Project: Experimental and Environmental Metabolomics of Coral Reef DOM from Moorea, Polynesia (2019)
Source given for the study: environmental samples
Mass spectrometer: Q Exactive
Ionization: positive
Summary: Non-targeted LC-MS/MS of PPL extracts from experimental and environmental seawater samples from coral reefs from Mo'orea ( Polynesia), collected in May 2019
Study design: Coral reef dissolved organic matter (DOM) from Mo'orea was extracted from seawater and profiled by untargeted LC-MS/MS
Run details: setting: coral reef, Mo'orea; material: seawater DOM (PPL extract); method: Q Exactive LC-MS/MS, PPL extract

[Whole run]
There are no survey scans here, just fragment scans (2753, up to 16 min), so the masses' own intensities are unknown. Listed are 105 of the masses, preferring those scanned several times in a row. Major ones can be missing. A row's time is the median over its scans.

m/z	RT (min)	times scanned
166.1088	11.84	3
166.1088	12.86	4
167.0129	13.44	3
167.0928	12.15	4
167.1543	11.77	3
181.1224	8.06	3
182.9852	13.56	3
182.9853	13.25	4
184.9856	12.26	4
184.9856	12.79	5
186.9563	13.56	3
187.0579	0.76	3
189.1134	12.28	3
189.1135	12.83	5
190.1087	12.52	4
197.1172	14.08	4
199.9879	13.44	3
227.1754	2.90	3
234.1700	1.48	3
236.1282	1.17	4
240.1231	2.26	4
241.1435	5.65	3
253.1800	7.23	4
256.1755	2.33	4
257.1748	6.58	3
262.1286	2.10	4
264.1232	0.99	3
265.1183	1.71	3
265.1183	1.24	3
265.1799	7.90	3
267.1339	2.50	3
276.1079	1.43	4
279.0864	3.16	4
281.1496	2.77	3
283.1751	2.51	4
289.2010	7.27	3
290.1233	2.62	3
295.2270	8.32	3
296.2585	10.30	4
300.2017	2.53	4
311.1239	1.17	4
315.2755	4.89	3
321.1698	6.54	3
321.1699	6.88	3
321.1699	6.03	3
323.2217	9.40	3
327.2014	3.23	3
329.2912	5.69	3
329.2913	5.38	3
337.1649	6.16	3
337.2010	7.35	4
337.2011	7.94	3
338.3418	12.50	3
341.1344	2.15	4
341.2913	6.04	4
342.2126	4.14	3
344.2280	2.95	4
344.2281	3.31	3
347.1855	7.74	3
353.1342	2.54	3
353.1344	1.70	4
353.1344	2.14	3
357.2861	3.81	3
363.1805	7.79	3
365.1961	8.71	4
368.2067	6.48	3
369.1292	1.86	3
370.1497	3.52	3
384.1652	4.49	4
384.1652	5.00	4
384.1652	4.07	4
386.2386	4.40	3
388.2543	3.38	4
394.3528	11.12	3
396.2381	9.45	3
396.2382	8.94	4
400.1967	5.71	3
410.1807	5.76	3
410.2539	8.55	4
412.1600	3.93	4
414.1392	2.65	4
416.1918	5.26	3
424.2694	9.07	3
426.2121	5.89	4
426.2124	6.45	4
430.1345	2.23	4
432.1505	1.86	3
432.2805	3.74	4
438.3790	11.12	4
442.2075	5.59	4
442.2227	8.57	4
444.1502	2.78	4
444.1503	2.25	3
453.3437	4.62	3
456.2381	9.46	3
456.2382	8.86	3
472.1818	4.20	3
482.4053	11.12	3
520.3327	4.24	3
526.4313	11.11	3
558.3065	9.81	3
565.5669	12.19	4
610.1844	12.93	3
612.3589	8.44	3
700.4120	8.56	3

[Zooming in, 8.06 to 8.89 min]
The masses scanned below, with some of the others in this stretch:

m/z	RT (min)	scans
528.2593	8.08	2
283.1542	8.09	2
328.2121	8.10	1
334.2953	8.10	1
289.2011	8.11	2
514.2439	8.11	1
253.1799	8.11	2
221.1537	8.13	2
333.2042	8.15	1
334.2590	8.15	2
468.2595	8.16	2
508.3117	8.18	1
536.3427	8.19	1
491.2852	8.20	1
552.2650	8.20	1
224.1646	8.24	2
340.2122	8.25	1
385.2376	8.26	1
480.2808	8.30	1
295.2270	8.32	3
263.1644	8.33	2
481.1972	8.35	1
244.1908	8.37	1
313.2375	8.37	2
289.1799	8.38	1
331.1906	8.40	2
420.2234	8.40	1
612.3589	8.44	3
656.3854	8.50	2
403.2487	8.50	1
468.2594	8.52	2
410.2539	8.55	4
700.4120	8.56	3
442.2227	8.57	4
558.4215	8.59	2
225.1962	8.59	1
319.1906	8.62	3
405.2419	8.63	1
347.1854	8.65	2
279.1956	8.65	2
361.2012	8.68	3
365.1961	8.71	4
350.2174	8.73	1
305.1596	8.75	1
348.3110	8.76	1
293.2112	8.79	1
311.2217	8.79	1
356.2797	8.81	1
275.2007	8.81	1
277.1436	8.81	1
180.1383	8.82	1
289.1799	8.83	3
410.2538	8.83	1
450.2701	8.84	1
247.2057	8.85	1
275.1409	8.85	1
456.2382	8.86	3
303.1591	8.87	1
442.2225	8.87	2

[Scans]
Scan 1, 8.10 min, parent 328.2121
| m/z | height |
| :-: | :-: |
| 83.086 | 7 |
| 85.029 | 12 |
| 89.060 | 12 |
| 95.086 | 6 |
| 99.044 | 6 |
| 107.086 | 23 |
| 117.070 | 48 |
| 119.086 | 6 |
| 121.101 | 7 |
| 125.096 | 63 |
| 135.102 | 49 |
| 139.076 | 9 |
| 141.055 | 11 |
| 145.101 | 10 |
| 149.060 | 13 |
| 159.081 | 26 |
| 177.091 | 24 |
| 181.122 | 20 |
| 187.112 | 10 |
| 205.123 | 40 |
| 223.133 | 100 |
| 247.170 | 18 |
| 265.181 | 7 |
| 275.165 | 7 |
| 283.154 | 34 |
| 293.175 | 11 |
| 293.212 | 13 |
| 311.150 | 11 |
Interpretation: Ion C17H30NO5+, likely [M+NH4]+ of C17H26O5; structure open.
Annotated peaks: 83.086 C6H11+; 85.029 C4H5O2+; 95.086 C7H11+; 99.044 C5H7O2+; 107.086 C8H11+; 117.070 C9H9+; 119.086 C9H11+; 121.101 C9H13+; 125.096 C8H13O+; 135.102 C6H15O3+; 139.076 C8H11O2+; 141.055 C7H9O3+; 145.101 C11H13+; 149.060 C9H9O2+; 159.081 C11H11O+; 177.091 C11H13O2+; 181.122 C11H17O2+; 223.133 C13H19O3+; 247.170 C16H23O2+; 265.181 C16H25O3+; 275.165 C17H23O3+; 283.154 C15H23O5+; 293.175 C17H25O4+

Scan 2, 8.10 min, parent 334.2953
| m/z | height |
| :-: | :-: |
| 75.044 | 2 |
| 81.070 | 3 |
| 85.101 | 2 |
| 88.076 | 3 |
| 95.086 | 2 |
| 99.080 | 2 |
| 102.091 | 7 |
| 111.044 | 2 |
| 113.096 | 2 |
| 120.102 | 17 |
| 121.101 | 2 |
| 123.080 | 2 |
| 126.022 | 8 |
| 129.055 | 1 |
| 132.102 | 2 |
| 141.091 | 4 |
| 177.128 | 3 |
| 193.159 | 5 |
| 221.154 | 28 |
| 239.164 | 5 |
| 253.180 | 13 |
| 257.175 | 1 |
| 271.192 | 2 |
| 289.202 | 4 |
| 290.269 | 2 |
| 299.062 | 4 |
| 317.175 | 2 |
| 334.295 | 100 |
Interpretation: Tentative composition C18H40NO4+. This scan alone may not settle the call.

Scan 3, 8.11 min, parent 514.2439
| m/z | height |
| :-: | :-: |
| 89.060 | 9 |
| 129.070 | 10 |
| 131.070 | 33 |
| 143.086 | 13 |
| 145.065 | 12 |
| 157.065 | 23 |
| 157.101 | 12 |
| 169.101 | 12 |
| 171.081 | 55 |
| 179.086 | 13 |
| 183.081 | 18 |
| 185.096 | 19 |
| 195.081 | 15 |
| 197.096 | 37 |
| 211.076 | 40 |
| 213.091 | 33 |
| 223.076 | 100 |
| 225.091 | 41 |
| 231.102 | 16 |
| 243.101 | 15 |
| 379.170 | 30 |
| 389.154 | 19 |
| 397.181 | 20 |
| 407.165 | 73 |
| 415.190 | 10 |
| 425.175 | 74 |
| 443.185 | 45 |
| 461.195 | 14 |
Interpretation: Ion C28H36NO8+, likely [M+NH4]+ of C28H32O8; structure open.
Annotated peaks: 129.070 C10H9+; 131.070 C6H11O3+; 143.086 C11H11+; 145.065 C10H9O+; 157.065 C11H9O+; 157.101 C12H13+; 169.101 C13H13+; 171.081 C12H11O+; 179.086 C14H11+; 183.081 C13H11O+; 185.096 C13H13O+; 195.081 C14H11O+; 197.096 C14H13O+; 211.076 C14H11O2+; 213.091 C14H13O2+; 223.076 C15H11O2+; 225.091 C15H13O2+; 231.102 C14H15O3+; 243.101 C15H15O3+; 379.170 C27H23O2+; 397.181 C27H25O3+; 415.190 C27H27O4+; 425.175 C28H25O4+; 443.185 C28H27O5+; 461.195 C28H29O6+

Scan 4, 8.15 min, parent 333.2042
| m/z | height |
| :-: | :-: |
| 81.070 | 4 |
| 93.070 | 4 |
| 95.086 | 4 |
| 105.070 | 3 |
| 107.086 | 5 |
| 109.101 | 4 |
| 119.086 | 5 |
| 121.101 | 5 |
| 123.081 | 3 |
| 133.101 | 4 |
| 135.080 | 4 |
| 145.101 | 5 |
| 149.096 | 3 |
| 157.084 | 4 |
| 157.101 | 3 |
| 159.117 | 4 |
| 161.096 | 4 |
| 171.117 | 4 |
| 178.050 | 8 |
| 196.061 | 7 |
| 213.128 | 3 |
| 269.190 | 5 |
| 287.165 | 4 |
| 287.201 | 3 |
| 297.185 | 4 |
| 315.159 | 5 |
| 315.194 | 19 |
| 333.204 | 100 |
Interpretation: Tentative composition C18H30NaO4+. The call may need more than this one scan.
Annotated peaks: 81.070 C6H9+; 93.070 C7H9+; 95.086 C7H11+; 105.070 C8H9+; 107.086 C8H11+; 109.101 C8H13+; 119.086 C9H11+; 121.101 C9H13+; 123.081 C8H11O+; 133.101 C10H13+; 135.080 C9H11O+; 145.101 C11H13+; 149.096 C10H13O+; 157.084 C6H14NaO3+; 157.101 C12H13+; 159.117 C12H15+; 161.096 C11H13O+; 171.117 C13H15+; 213.128 C15H17O+; 315.194 C18H28NaO3+; 333.204 C18H30NaO4+ (precursor)

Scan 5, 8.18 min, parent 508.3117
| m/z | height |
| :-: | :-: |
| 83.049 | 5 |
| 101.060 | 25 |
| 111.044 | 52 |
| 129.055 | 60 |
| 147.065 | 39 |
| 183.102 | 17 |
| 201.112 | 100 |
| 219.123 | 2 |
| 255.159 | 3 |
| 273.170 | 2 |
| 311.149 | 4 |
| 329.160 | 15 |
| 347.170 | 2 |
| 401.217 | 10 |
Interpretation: Likely O=C(CCCCC(=O)OCCCCOC(=O)CCCCC(=O)OCCCCO)OCCCCO (C24H42O10, [M+NH4]+). Class: Carboxylic acids and derivatives.
Candidates for C24H42O10 [M+NH4]+, with the chance of each: O=C(CCCCC(=O)OCCCCOC(=O)CCCCC(=O)OCCCCO)OCCCCO: 0.78; something else: 0.22
Annotated peaks: 83.049 C5H7O+; 101.060 C5H9O2+; 111.044 C6H7O2+; 129.055 C6H9O3+; 147.065 C6H11O4+; 183.102 C10H15O3+; 201.112 C10H17O4+ (*C(=O)CCCCC(=O)OCCCCO)

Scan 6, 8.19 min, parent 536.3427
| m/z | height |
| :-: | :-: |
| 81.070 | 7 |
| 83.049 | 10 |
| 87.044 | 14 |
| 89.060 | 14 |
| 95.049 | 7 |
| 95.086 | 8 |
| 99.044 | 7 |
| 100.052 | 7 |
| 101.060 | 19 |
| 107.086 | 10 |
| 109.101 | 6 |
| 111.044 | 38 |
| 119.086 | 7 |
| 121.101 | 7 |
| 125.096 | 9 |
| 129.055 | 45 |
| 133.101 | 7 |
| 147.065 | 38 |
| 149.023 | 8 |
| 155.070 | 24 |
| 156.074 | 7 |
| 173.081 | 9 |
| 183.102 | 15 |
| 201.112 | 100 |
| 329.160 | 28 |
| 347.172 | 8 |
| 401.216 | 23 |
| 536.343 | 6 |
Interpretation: Ion C26H50NO10+, likely [M+NH4]+ of C26H46O10; structure open.
Annotated peaks: 81.070 C6H9+; 83.049 C5H7O+; 87.044 C4H7O2+; 89.060 C4H9O2+; 95.049 C6H7O+; 95.086 C7H11+; 99.044 C5H7O2+; 101.060 C5H9O2+; 107.086 C8H11+; 109.101 C8H13+; 111.044 C6H7O2+; 119.086 C9H11+; 121.101 C9H13+; 125.096 C8H13O+; 129.055 C6H9O3+; 133.101 C10H13+; 147.065 C6H11O4+; 149.023 C8H5O3+; 155.070 C8H11O3+; 173.081 C8H13O4+; 183.102 C10H15O3+; 201.112 C10H17O4+; 536.343 C26H50NO10+ (precursor)

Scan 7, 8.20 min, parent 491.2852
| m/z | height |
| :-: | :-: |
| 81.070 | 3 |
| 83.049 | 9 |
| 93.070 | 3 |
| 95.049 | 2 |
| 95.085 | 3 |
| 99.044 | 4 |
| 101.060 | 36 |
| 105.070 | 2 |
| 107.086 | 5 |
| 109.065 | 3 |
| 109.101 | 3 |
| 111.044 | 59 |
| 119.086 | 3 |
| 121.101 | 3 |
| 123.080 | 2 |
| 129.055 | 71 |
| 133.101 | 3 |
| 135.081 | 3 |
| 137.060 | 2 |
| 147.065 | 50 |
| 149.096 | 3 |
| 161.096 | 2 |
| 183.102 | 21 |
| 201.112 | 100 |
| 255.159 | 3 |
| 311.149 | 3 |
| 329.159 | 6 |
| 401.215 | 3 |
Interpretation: Appears at about the same time as scan 5, and the two masses fit one molecule, C24H42O10, as [M+NH4]+ there and [M+H]+ here. Likely O=C(CCCCC(=O)OCCCCOC(=O)CCCCC(=O)OCCCCO)OCCCCO (C24H42O10, [M+H]+). Class: Carboxylic acids and derivatives.
Candidates for C24H42O10 [M+H]+, with the chance of each: O=C(CCCCC(=O)OCCCCOC(=O)CCCCC(=O)OCCCCO)OCCCCO: 0.71; something else: 0.29
Annotated peaks: 83.049 C5H7O+; 99.044 C5H7O2+; 101.060 C5H9O2+; 107.086 C8H11+; 111.044 C6H7O2+; 129.055 C6H9O3+; 147.065 C6H11O4+; 183.102 C10H15O3+; 201.112 C10H17O4+ (*C(=O)CCCCC(=O)OCCCCO)

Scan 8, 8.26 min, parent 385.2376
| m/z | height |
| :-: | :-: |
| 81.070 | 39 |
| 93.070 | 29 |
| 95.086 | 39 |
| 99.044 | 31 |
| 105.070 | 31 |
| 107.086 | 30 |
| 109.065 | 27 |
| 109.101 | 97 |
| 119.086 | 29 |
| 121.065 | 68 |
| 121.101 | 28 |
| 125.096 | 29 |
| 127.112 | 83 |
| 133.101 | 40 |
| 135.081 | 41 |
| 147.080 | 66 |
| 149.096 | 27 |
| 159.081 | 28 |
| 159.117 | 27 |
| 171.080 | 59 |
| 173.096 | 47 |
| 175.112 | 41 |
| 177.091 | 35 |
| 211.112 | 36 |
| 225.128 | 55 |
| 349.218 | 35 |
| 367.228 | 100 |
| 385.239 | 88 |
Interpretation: The ion is C24H33O4+. Class: Steroids and steroid derivatives.
Annotated peaks: 81.070 C6H9+; 93.070 C7H9+; 95.086 C7H11+; 99.044 C5H7O2+; 105.070 C8H9+; 107.086 C8H11+; 109.065 C7H9O+; 109.101 C8H13+; 119.086 C9H11+; 121.065 C8H9O+; 121.101 C9H13+; 125.096 C8H13O+; 127.112 C8H15O+; 133.101 C10H13+; 135.081 C9H11O+; 147.080 C10H11O+; 149.096 C10H13O+; 159.081 C11H11O+; 159.117 C12H15+; 171.080 C12H11O+; 173.096 C12H13O+; 175.112 C12H15O+; 177.091 C11H13O2+; 211.112 C15H15O+; 225.128 C16H17O+; 367.228 C24H31O3+; 385.239 C24H33O4+ (precursor)

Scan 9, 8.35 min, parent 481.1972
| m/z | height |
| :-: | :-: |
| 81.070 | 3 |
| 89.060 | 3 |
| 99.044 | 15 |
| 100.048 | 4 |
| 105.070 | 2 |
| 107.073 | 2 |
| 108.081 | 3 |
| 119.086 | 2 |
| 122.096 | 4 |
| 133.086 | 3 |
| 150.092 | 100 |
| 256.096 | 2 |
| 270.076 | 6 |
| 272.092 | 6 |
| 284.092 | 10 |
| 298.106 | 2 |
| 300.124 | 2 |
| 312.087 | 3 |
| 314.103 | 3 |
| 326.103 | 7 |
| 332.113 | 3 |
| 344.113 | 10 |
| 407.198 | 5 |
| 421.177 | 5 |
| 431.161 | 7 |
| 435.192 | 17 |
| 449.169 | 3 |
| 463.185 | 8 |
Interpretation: Ion C26H29N2O7+, likely [M+H]+ of C26H28N2O7; structure open.
Annotated peaks: 99.044 C5H7O2+; 150.092 C9H12NO+; 270.076 C15H12NO4+; 272.092 C15H14NO4+; 284.092 C16H14NO4+; 326.103 C18H16NO5+; 344.113 C18H18NO6+; 407.198 C24H27N2O4+; 421.177 C24H25N2O5+; 431.161 C25H23N2O5+; 435.192 C25H27N2O5+

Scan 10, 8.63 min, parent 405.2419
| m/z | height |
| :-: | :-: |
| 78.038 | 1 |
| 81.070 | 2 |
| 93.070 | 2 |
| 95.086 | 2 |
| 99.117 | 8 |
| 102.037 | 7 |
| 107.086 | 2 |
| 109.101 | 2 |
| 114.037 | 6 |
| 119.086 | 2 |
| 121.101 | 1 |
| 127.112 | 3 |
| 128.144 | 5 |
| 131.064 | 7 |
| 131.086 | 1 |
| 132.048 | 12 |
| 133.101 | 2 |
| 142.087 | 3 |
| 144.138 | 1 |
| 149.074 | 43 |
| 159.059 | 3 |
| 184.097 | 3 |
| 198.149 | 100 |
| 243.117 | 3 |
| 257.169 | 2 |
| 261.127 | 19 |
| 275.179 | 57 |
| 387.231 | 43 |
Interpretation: Ion C19H37N2O5S+, likely [M+H]+ of C19H36N2O5S; structure open. Class: Fatty Acyls.
Candidates for C19H36N2O5S [M+H]+, with the chance of each: CCCC(CCC)C(=O)SCCNC(=O)CCNC(=O)C(O)C(C)(C)CO (in silico): 0.05; CCCCCCCC(=O)N(CCC(=O)NCCS)C(=O)C(O)C(C)(C)CO: 0.04; CCCCCCCC(=O)SCCNC(=O)CCNC(=O)C(O)C(C)(C)CO (in silico): 0.03; something else: 0.88
Annotated peaks: 99.117 C7H15+; 102.037 C4H8NS+; 114.037 C5H8NS+; 128.144 C8H18N+; 131.064 C5H11N2S+; 132.048 C5H10NOS+; 149.074 C5H13N2OS+; 198.149 C11H20NO2+; 261.127 C11H21N2O3S+; 275.179 C13H27N2O2S+; 387.231 C19H35N2O4S+

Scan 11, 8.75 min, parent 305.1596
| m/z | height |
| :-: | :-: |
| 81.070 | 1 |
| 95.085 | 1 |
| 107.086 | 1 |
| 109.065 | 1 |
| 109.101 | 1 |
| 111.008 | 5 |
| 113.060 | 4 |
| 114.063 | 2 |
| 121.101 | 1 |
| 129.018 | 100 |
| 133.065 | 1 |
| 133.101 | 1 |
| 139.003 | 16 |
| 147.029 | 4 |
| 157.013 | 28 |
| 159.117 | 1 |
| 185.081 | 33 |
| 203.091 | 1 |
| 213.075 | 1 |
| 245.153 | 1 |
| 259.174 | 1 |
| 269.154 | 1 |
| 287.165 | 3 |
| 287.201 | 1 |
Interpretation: Tentatively 1,3-Dibutyl citrate, CCCCOC(=O)CC(O)(CC(=O)OCCCC)C(=O)O or a related isomer (C14H24O7, [M+H]+).
Annotated peaks: 111.008 C5H3O3+; 129.018 C5H5O4+; 147.029 C5H7O5+; 157.013 C6H5O5+; 185.081 C9H13O4+

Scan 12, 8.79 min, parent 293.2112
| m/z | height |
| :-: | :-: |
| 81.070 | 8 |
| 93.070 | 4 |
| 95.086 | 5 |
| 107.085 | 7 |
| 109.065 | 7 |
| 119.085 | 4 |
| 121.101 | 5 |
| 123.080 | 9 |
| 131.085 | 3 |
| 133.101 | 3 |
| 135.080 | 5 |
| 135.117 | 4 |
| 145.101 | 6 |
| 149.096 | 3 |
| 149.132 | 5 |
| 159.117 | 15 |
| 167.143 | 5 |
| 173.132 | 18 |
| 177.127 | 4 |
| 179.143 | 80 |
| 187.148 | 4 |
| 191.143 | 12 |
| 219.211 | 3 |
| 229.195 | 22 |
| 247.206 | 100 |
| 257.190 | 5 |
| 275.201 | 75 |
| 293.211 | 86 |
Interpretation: The ion is C18H29O3+.
Annotated peaks: 81.070 C6H9+; 93.070 C7H9+; 95.086 C7H11+; 107.085 C8H11+; 109.065 C7H9O+; 121.101 C9H13+; 123.080 C8H11O+; 135.080 C9H11O+; 135.117 C10H15+; 145.101 C11H13+; 149.132 C11H17+; 159.117 C12H15+; 167.143 C11H19O+; 173.132 C13H17+; 177.127 C12H17O+; 179.143 C12H19O+; 191.143 C13H19O+; 229.195 C17H25+; 247.206 C17H27O+; 257.190 C18H25O+; 275.201 C18H27O2+; 293.211 C18H29O3+ (precursor)

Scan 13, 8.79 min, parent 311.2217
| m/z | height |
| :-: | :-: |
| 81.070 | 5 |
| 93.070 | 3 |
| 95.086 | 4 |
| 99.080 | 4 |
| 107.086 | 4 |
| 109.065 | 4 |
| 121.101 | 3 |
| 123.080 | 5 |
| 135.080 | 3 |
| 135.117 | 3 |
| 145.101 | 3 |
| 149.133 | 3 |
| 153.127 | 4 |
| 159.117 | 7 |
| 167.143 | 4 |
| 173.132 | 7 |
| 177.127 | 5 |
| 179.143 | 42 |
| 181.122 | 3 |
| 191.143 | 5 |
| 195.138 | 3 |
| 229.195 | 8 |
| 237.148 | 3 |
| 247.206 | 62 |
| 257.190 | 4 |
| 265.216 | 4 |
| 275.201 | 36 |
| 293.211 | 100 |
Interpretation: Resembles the [M+H]+ spectrum of FA 18:2;O (m/z 297.2424); the precursor differs by +O -H2. 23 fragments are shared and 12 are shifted. Likely C18H30O4, observed as [M+H]+. Treat the relationship as a lead only.
Annotated peaks: 81.070 C6H9+; 93.070 C7H9+; 95.086 C7H11+; 99.080 C6H11O+; 107.086 C8H11+; 109.065 C7H9O+; 121.101 C9H13+; 123.080 C8H11O+; 135.080 C9H11O+; 135.117 C10H15+; 145.101 C11H13+; 149.133 C11H17+; 153.127 C10H17O+; 159.117 C12H15+; 167.143 C11H19O+; 177.127 C12H17O+; 179.143 C12H19O+; 181.122 C11H17O2+; 191.143 C13H19O+; 195.138 C12H19O2+; 237.148 C14H21O3+; 247.206 C17H27O+; 257.190 C18H25O+; 265.216 C17H29O2+; 275.201 C18H27O2+; 293.211 C18H29O3+

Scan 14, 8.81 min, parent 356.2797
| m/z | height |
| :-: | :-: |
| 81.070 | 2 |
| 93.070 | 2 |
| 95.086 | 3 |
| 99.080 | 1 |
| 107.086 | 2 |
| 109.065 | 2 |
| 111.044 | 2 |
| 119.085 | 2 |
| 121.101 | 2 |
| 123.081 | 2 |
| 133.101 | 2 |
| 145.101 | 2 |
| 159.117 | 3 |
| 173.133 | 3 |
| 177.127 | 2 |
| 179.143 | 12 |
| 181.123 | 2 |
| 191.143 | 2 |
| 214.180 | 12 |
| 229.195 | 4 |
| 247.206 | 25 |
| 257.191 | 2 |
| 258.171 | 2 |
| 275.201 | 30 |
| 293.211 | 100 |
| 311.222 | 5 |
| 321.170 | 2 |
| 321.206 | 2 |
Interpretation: Tentative composition C20H38NO4+.
Annotated peaks: 179.143 C12H19O+; 214.180 C12H24NO2+; 247.206 C17H27O+; 275.201 C18H27O2+; 293.211 C18H29O3+; 311.222 C18H31O4+

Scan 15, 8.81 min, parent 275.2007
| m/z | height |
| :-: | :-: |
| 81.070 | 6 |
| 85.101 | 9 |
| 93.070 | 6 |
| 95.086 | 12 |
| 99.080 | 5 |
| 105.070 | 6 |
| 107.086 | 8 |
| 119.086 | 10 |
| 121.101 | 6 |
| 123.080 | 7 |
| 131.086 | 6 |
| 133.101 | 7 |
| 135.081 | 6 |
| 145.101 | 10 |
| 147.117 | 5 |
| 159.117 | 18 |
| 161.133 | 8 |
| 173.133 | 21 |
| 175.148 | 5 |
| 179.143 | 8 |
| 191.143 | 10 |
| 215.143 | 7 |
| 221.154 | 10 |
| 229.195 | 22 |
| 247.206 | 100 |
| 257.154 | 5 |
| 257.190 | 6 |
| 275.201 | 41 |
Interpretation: Appears at about the same time as scan 13, and the two masses fit one molecule, C18H30O4, as [M+H]+ there and [M+H-2H2O]+ here. The ion is then C18H27O2+.
Annotated peaks: 81.070 C6H9+; 85.101 C6H13+; 93.070 C7H9+; 95.086 C7H11+; 99.080 C6H11O+; 105.070 C8H9+; 107.086 C8H11+; 119.086 C9H11+; 121.101 C9H13+; 123.080 C8H11O+; 131.086 C10H11+; 133.101 C10H13+; 135.081 C9H11O+; 145.101 C11H13+; 147.117 C11H15+; 159.117 C12H15+; 161.133 C12H17+; 173.133 C13H17+; 175.148 C13H19+; 179.143 C12H19O+; 191.143 C13H19O+; 215.143 C15H19O+; 221.154 C14H21O2+; 229.195 C17H25+; 247.206 C17H27O+; 257.190 C18H25O+; 275.201 C18H27O2+ (precursor)

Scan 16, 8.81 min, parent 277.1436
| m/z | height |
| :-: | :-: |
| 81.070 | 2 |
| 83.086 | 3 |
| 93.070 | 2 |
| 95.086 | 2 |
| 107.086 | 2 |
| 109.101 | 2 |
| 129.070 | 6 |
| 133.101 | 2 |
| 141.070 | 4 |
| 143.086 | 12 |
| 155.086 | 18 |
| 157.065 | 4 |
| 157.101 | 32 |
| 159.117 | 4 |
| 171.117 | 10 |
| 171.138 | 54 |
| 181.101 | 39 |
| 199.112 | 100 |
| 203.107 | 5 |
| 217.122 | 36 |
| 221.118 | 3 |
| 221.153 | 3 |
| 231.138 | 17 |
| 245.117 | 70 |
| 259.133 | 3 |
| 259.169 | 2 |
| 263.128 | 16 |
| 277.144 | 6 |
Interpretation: The ion is C16H21O4+.
Annotated peaks: 129.070 C10H9+; 141.070 C11H9+; 143.086 C11H11+; 155.086 C12H11+; 157.101 C12H13+; 171.117 C13H15+; 181.101 C14H13+; 199.112 C14H15O+; 203.107 C13H15O2+; 217.122 C14H17O2+; 231.138 C15H19O2+; 245.117 C15H17O3+; 263.128 C15H19O4+; 277.144 C16H21O4+ (precursor)

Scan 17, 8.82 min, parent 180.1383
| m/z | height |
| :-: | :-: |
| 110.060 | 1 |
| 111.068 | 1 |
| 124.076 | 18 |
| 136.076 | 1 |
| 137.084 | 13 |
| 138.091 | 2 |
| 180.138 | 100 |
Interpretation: The ion is C11H18NO+.
Annotated peaks: 110.060 C6H8NO+; 124.076 C7H10NO+; 137.084 C8H11NO+•; 138.091 C8H12NO+; 180.138 C11H18NO+ (precursor)

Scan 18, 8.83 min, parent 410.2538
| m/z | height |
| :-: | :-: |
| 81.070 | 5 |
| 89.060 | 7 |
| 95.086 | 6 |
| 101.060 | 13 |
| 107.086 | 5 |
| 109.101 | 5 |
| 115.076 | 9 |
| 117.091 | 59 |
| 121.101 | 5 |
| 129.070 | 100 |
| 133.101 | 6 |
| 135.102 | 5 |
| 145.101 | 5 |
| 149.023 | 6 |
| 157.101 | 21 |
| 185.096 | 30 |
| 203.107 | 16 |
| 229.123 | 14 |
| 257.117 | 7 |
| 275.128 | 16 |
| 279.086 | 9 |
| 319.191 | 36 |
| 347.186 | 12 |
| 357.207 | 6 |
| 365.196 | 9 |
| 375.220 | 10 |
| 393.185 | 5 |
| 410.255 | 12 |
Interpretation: Ion C22H36NO6+, likely [M+NH4]+ of C22H32O6; structure open.
Annotated peaks: 81.070 C6H9+; 95.086 C7H11+; 101.060 C5H9O2+; 107.086 C8H11+; 109.101 C8H13+; 115.076 C6H11O2+; 117.091 C6H13O2+; 121.101 C9H13+; 129.070 C10H9+; 133.101 C10H13+; 135.102 C6H15O3+; 145.101 C11H13+; 149.023 C8H5O3+; 157.101 C12H13+; 185.096 C13H13O+; 203.107 C13H15O2+; 319.191 C19H27O4+; 347.186 C20H27O5+; 357.207 C22H29O4+; 365.196 C20H29O6+; 410.255 C22H36NO6+ (precursor)

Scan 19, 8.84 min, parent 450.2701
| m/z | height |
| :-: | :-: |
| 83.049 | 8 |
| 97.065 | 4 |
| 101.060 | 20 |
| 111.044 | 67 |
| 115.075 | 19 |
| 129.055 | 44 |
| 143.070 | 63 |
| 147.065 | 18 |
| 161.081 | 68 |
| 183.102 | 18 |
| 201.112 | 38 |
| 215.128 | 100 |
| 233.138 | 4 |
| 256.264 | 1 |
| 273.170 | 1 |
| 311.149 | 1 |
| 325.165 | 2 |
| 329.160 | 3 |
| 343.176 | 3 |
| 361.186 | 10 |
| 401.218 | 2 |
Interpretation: Ion C21H40NO9+, likely [M+NH4]+ of C21H36O9; structure open.
Annotated peaks: 83.049 C5H7O+; 97.065 C6H9O+; 101.060 C5H9O2+; 111.044 C6H7O2+; 115.075 C6H11O2+; 129.055 C6H9O3+; 143.070 C7H11O3+; 147.065 C6H11O4+; 161.081 C7H13O4+; 183.102 C10H15O3+; 201.112 C10H17O4+; 215.128 C11H19O4+; 233.138 C11H21O5+; 361.186 C17H29O8+

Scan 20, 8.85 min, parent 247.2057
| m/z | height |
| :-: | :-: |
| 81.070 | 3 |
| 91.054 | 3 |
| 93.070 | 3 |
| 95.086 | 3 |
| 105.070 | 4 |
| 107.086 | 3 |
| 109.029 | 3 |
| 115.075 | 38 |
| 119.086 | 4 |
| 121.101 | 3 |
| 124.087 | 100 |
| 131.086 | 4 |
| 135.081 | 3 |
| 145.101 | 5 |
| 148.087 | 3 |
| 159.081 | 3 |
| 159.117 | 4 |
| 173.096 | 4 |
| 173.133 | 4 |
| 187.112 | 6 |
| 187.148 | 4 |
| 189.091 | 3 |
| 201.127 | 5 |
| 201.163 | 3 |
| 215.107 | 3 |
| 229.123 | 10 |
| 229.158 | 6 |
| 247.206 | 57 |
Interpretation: The ion is C17H27O+. This scan alone may not settle the call.

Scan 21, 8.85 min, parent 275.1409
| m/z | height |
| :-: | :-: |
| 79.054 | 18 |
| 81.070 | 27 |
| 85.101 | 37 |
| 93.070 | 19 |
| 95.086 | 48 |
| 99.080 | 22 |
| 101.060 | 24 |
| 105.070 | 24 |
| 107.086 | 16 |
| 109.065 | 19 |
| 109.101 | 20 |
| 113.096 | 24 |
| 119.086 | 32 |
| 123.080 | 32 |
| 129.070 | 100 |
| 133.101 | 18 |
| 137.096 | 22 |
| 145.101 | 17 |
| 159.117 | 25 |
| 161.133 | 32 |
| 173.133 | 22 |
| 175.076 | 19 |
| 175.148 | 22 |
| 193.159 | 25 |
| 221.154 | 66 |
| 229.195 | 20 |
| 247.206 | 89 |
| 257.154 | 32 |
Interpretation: Fragments with one fitting formula: 173.133 C13H17+, 161.133 C12H17+, 159.117 C12H15+, 145.101 C11H13+, 137.096 C9H13O+, 133.101 C10H13+, 129.070 C10H9+, 123.080 C8H11O+, 119.086 C9H11+, 113.096 C7H13O+, 109.101 C8H13+, 109.065 C7H9O+, 107.086 C8H11+, 105.070 C8H9+, 101.060 C5H9O2+, 99.080 C6H11O+, 95.086 C7H11+, 93.070 C7H9+, 85.101 C6H13+, 81.070 C6H9+, 79.054 C6H7+. No confident formula. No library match.

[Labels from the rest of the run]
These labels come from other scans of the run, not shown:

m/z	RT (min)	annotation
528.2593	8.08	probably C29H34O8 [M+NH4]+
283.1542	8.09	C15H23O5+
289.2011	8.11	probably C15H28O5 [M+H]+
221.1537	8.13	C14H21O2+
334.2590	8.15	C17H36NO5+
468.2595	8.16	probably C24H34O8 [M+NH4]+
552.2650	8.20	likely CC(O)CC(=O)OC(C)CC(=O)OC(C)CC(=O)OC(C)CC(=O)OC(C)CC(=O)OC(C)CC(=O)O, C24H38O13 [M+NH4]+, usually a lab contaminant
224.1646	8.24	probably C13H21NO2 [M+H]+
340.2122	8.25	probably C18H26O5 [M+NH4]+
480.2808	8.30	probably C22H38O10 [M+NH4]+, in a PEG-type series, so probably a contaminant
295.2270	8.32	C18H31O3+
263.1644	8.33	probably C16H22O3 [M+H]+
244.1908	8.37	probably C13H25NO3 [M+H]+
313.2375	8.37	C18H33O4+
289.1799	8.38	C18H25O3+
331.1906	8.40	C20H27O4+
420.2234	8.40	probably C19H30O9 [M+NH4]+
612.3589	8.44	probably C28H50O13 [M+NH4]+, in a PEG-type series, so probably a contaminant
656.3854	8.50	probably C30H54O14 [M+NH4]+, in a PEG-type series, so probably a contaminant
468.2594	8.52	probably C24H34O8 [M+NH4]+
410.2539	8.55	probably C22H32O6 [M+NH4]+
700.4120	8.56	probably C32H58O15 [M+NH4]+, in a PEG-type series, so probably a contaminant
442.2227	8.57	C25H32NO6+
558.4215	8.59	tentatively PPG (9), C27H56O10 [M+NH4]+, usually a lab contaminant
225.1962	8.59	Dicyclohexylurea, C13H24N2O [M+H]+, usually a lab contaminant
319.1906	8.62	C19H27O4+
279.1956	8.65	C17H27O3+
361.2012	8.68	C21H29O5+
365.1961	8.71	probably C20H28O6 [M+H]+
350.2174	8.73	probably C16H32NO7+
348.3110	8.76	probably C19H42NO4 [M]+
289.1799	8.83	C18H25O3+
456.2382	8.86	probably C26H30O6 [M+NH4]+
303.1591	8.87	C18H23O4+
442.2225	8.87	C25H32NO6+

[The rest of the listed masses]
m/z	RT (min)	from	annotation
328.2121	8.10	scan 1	probably C17H26O5 [M+NH4]+
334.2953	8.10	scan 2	tentatively C18H40NO4+
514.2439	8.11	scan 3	probably C28H32O8 [M+NH4]+
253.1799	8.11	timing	probably [M+H-2H2O]+ of the molecule that gives 289.2011 (C15H28O5)
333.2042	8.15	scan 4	tentatively C18H30NaO4+
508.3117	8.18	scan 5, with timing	probably [M+NH4]+ of the molecule that gives 491.2852 (C24H42O10), usually a lab contaminant
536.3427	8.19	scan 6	probably C26H46O10 [M+NH4]+
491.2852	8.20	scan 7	likely O=C(CCCCC(=O)OCCCCOC(=O)CCCCC(=O)OCCCCO)OCCCCO, C24H42O10 [M+H]+, usually a lab contaminant
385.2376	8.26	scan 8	C24H33O4+
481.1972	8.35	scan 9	probably C26H28N2O7 [M+H]+
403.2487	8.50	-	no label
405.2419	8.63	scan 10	probably C19H36N2O5S [M+H]+
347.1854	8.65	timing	probably [M+H-H2O]+ of the molecule that gives 365.1961 (C20H28O6)
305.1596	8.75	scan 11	tentatively 1,3-Dibutyl citrate or an isomer, C14H24O7 [M+H]+, usually a lab contaminant
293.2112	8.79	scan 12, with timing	probably [M+H-H2O]+ of the molecule that gives 311.2217 (C18H30O4)
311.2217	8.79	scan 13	probably C18H30O4 [M+H]+
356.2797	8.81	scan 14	tentatively C20H38NO4+
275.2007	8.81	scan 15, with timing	probably [M+H-2H2O]+ of the molecule that gives 311.2217 (C18H30O4)
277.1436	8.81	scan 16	C16H21O4+
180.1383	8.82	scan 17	C11H18NO+
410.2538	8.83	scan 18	probably C22H32O6 [M+NH4]+
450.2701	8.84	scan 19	probably C21H36O9 [M+NH4]+
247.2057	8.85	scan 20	probably C17H27O+
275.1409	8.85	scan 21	no label

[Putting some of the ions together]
- At 8.11 min, 2 masses probably come from one molecule, C15H28O5: 289.2011 [M+H]+ and 253.1799 [M+H-2H2O]+.
- At 8.20 min, 2 masses probably come from one molecule, likely O=C(CCCCC(=O)OCCCCOC(=O)CCCCC(=O)OCCCCO)OCCCCO (C24H42O10), usually a lab contaminant: 491.2852 [M+H]+ and 508.3117 [M+NH4]+.
- At 8.71 min, 2 masses probably come from one molecule, C20H28O6: 365.1961 [M+H]+ and 347.1854 [M+H-H2O]+.
- At 8.79 min, 3 masses probably come from one molecule, C18H30O4: 311.2217 [M+H]+, 293.2112 [M+H-H2O]+ and 275.2007 [M+H-2H2O]+.